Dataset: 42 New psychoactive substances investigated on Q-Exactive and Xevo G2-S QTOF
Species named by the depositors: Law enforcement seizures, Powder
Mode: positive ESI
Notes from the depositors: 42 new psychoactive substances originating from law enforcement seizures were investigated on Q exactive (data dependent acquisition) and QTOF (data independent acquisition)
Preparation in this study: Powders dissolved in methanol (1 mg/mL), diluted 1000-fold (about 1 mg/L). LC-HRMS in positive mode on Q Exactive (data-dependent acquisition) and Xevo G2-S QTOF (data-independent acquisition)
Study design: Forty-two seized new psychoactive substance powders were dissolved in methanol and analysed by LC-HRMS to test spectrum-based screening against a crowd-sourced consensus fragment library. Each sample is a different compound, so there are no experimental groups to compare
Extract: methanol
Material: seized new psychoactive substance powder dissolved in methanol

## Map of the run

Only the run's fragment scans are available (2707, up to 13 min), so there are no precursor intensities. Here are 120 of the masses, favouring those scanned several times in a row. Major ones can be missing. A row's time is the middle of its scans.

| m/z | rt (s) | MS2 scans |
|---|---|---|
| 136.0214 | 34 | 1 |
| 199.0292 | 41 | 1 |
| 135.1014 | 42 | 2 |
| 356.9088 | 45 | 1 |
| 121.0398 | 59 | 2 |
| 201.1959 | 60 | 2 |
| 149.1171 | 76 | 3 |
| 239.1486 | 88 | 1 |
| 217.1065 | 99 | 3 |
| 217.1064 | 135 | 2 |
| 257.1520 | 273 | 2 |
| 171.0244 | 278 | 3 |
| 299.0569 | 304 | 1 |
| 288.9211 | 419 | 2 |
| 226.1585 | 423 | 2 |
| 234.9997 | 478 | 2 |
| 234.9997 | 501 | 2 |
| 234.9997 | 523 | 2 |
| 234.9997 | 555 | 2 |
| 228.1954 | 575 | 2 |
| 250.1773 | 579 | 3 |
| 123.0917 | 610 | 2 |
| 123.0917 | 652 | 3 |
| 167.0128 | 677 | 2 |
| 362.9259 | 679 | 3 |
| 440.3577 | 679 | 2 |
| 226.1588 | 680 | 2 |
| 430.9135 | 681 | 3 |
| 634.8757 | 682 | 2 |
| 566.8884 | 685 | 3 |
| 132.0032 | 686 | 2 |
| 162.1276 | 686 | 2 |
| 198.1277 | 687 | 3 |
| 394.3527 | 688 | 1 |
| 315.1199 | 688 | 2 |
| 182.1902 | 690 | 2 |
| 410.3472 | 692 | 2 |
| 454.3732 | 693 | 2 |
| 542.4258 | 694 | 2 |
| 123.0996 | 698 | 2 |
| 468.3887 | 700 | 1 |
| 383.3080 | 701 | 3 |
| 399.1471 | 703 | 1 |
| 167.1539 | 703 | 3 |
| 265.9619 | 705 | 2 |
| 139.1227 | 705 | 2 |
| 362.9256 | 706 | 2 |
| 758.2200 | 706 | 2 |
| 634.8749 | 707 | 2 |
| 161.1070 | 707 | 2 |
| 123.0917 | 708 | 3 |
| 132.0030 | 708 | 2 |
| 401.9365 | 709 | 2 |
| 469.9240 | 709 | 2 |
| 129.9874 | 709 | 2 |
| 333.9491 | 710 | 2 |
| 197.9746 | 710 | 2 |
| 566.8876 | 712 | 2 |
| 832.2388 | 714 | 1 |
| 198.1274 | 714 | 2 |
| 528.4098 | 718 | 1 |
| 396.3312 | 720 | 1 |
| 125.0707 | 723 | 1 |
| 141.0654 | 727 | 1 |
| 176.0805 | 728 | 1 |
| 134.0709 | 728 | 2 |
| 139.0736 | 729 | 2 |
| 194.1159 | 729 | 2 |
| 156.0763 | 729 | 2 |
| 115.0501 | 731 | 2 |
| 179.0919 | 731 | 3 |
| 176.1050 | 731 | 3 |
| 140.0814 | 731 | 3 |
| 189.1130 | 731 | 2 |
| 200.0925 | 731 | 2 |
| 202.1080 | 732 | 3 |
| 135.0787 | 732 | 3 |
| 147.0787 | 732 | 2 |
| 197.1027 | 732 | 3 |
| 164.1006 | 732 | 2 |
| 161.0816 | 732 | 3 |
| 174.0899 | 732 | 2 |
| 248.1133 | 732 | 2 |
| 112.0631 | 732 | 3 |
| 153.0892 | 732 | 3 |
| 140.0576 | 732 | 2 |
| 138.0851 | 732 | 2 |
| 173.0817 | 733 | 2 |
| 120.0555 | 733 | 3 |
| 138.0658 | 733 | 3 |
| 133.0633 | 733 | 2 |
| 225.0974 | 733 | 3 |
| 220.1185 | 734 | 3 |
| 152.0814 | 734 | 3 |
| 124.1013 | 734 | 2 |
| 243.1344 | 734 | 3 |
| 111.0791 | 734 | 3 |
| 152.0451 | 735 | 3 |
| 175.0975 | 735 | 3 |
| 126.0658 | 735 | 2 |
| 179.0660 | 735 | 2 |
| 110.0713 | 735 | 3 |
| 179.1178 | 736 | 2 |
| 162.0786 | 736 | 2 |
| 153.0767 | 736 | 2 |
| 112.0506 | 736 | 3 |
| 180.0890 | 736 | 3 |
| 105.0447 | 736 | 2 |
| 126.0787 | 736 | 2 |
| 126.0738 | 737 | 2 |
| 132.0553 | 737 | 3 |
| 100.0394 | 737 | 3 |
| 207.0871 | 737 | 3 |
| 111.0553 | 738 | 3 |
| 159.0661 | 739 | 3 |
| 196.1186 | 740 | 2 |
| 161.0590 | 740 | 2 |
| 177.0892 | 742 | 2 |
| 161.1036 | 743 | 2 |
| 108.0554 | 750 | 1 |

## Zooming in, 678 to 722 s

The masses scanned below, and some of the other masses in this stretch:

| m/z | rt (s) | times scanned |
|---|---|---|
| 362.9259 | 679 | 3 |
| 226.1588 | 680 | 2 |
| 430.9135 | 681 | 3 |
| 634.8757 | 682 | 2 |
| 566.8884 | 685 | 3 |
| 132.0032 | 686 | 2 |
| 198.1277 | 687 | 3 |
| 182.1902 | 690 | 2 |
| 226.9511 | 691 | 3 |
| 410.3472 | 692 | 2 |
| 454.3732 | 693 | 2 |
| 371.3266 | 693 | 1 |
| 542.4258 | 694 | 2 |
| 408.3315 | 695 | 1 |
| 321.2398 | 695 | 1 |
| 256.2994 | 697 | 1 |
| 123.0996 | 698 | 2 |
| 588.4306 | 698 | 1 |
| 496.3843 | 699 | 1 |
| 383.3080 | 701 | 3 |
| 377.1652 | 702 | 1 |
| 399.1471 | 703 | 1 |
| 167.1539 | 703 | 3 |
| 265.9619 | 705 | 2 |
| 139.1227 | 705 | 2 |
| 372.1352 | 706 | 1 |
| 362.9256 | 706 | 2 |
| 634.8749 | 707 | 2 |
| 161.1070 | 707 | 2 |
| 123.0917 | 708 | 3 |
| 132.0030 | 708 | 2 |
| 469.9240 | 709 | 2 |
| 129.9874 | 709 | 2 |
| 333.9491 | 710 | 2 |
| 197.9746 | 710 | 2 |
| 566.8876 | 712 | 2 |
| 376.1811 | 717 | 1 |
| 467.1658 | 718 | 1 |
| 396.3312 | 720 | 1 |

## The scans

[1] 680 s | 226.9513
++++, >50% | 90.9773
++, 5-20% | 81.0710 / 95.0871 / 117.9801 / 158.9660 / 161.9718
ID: Likely salt cluster ion.

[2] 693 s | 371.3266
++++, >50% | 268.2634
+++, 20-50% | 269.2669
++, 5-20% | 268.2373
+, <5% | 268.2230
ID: Formula C21H43N2O3, ion [M]+. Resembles Myristamidopropyl betaine (CCCCCCCCCCCCCC(=O)NCCC[N+](C)(C)CC(=O)O) but not peak for peak; possibly an isomer. The spectrum does not place double bonds or branches.
Peak formulas, by exact mass: 268.2634 C17H34NO+

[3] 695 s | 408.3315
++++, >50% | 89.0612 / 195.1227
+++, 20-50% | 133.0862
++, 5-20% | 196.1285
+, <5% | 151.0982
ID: Ion C21H46NO6+, likely [M+NH4]+ of C21H42O6; structure open.
Peak formulas, by exact mass: 195.1227 C8H19O5+ | 151.0982 C6H15O4+

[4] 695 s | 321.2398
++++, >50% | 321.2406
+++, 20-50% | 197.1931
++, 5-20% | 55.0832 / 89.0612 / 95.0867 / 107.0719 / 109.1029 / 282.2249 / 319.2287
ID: Best ion formula, uncertain: C18H34NaO3+. This spectrum alone may not be enough to confirm it.

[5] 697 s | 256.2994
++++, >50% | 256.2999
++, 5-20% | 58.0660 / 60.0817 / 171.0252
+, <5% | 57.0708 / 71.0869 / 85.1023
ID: [M]+ of C17H38N; probably Trimethyltetradecylammonium, CCCCCCCCCCCCCC[N+](C)(C)C or a near isomer.
Peak formulas, by exact mass: 256.2999 C17H38N+ precursor | 85.1023 C6H13+ | 71.0869 C5H11+ | 60.0817 C3H10N+ | 58.0660 C3H8N+ | 57.0708 C4H9+

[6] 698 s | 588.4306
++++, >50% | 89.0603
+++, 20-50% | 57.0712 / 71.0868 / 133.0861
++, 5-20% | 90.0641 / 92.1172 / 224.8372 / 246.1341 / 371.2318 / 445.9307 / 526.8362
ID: Ion C28H62NO11+, likely [M+NH4]+ of C28H58O11; structure open.
Peak formulas, by exact mass: 371.2318 C16H35O9+ | 246.1341 C11H20NO5+ | 133.0861 C6H13O3+ | 89.0603 C4H9O2+ | 71.0868 C5H11+ | 57.0712 C4H9+
Structure candidates for C28H58O11 [M+NH4]+, most likely first: CCCCCCCCOCCOCCOCCOCCOCCOCCOCCOCCOCCOCCO (50%) | CCCCC(CC)COCCOCCOCCOCCOCCOCCOCCOCCOCCOCCO (6%) | something else (44%)

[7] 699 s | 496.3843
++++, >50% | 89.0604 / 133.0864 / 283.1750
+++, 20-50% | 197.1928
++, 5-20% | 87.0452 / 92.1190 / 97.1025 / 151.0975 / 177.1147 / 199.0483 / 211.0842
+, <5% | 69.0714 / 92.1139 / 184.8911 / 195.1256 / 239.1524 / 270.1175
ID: Ion C25H54NO8+, likely [M+NH4]+ of C25H50O8; structure open.
Peak formulas, by exact mass: 283.1750 C12H27O7+ | 270.1175 C9H20NO8+ | 151.0975 C6H15O4+ | 133.0864 C6H13O3+ | 97.1025 C7H13+ | 89.0604 C4H9O2+ | 87.0452 C4H7O2+ | 69.0714 C5H9+

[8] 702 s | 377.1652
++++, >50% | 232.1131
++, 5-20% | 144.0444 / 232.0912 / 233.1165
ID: [M+H]+ of C23H21FN2O2; best candidate, uncertain: O=C(Oc1cccc2cccnc12)c1cn(CCCCCF)c2ccccc12.
Peak formulas, by exact mass: 144.0444 C9H6NO+
Structure candidates for C23H21FN2O2 [M+H]+, most likely first: O=C(Oc1cccc2cccnc12)c1cn(CCCCCF)c2ccccc12 (63%) | something else (37%)

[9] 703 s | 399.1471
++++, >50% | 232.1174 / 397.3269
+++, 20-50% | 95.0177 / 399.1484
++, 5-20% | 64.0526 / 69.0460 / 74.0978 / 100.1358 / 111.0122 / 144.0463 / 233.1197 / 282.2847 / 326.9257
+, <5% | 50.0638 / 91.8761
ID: Elutes with scan 8, and together they fit one molecule, C23H21FN2O2, as [M+H]+ there and [M+Na]+ here. From this scan alone: Low-mass fragments fit 74.0978 C4H12N+, 69.0460 C3H5N2+.

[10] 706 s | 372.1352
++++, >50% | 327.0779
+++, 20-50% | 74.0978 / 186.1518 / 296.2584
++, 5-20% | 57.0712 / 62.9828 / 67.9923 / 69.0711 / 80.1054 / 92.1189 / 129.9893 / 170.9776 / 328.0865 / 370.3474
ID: Neutral losses: C2H7N to 327.0779. Low-mass fragments fit 74.0978 C4H12N+, 69.0711 C5H9+, 57.0712 C4H9+.

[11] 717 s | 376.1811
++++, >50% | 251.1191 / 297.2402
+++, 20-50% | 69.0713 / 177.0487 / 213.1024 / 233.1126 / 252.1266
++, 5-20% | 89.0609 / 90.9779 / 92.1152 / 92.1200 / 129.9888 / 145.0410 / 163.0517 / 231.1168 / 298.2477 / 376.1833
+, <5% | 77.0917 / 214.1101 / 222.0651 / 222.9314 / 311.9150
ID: Low-mass fragments fit 89.0609 C4H9O2+, 69.0713 C5H9+.

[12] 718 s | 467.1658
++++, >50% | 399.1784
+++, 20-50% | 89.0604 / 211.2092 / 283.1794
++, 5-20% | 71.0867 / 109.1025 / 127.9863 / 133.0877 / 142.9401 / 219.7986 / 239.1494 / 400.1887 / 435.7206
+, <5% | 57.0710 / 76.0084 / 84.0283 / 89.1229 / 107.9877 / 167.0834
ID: Low-mass fragments fit 109.1025 C8H13+, 89.0604 C4H9O2+, 71.0867 C5H11+. Commonly read as 89.0604 (polyethylene glycol unit), though other structures fit.

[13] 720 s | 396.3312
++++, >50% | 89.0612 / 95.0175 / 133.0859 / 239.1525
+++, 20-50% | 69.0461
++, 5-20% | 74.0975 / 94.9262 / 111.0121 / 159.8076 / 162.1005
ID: Low-mass fragments fit 89.0612 C4H9O2+, 74.0975 C4H12N+, 69.0461 C3H5N2+. Commonly read as 89.0612 (polyethylene glycol unit), though other structures fit.

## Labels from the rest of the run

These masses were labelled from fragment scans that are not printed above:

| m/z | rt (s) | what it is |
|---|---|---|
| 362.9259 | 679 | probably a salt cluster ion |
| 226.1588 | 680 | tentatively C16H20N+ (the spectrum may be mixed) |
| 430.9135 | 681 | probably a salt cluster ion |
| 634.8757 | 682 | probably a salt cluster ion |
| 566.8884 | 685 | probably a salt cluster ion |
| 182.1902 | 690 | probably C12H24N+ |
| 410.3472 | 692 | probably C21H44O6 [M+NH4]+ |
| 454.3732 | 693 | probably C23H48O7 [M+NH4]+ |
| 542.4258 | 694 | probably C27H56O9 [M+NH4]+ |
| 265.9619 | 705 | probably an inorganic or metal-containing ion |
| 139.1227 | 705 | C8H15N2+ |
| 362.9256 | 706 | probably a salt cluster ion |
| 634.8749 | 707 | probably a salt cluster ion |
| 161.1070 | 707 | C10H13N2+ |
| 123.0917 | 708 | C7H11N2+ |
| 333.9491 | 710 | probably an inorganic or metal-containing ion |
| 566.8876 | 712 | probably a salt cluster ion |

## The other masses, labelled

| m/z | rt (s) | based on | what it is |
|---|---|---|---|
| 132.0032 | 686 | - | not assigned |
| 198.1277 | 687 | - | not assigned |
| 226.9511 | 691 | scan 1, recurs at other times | probably a salt cluster ion (perhaps background, or a peak's tail) |
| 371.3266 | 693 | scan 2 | tentatively Myristamidopropyl betaine or an isomer, C21H43N2O3 [M]+, usually a lab contaminant |
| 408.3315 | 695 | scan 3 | probably C21H42O6 [M+NH4]+ |
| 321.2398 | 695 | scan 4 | tentatively C18H34NaO3+ |
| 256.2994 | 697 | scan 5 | likely Trimethyltetradecylammonium or an isomer, C17H38N [M]+, usually a lab contaminant |
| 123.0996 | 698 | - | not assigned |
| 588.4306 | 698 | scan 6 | probably C28H58O11 [M+NH4]+ |
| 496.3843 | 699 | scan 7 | probably C25H50O8 [M+NH4]+ |
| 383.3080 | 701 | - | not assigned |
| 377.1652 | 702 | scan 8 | tentatively O=C(Oc1cccc2cccnc12)c1cn(CCCCCF)c2ccccc12, C23H21FN2O2 [M+H]+ |
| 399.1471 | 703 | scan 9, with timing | probably [M+Na]+ of the molecule that gives 377.1652 (tentatively O=C(Oc1cccc2cccnc12)c1cn(CCCCCF)c2ccccc12) |
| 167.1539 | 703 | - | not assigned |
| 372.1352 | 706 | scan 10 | not assigned |
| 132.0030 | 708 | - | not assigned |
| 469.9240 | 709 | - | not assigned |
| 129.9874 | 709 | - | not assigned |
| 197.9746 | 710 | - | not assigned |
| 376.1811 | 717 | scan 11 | not assigned |
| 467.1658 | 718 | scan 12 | not assigned |
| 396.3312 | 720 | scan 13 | not assigned |

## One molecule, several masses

- At 702 s, 2 masses probably come from one molecule, tentatively O=C(Oc1cccc2cccnc12)c1cn(CCCCCF)c2ccccc12 (C23H21FN2O2): 377.1652 [M+H]+ and 399.1471 [M+Na]+.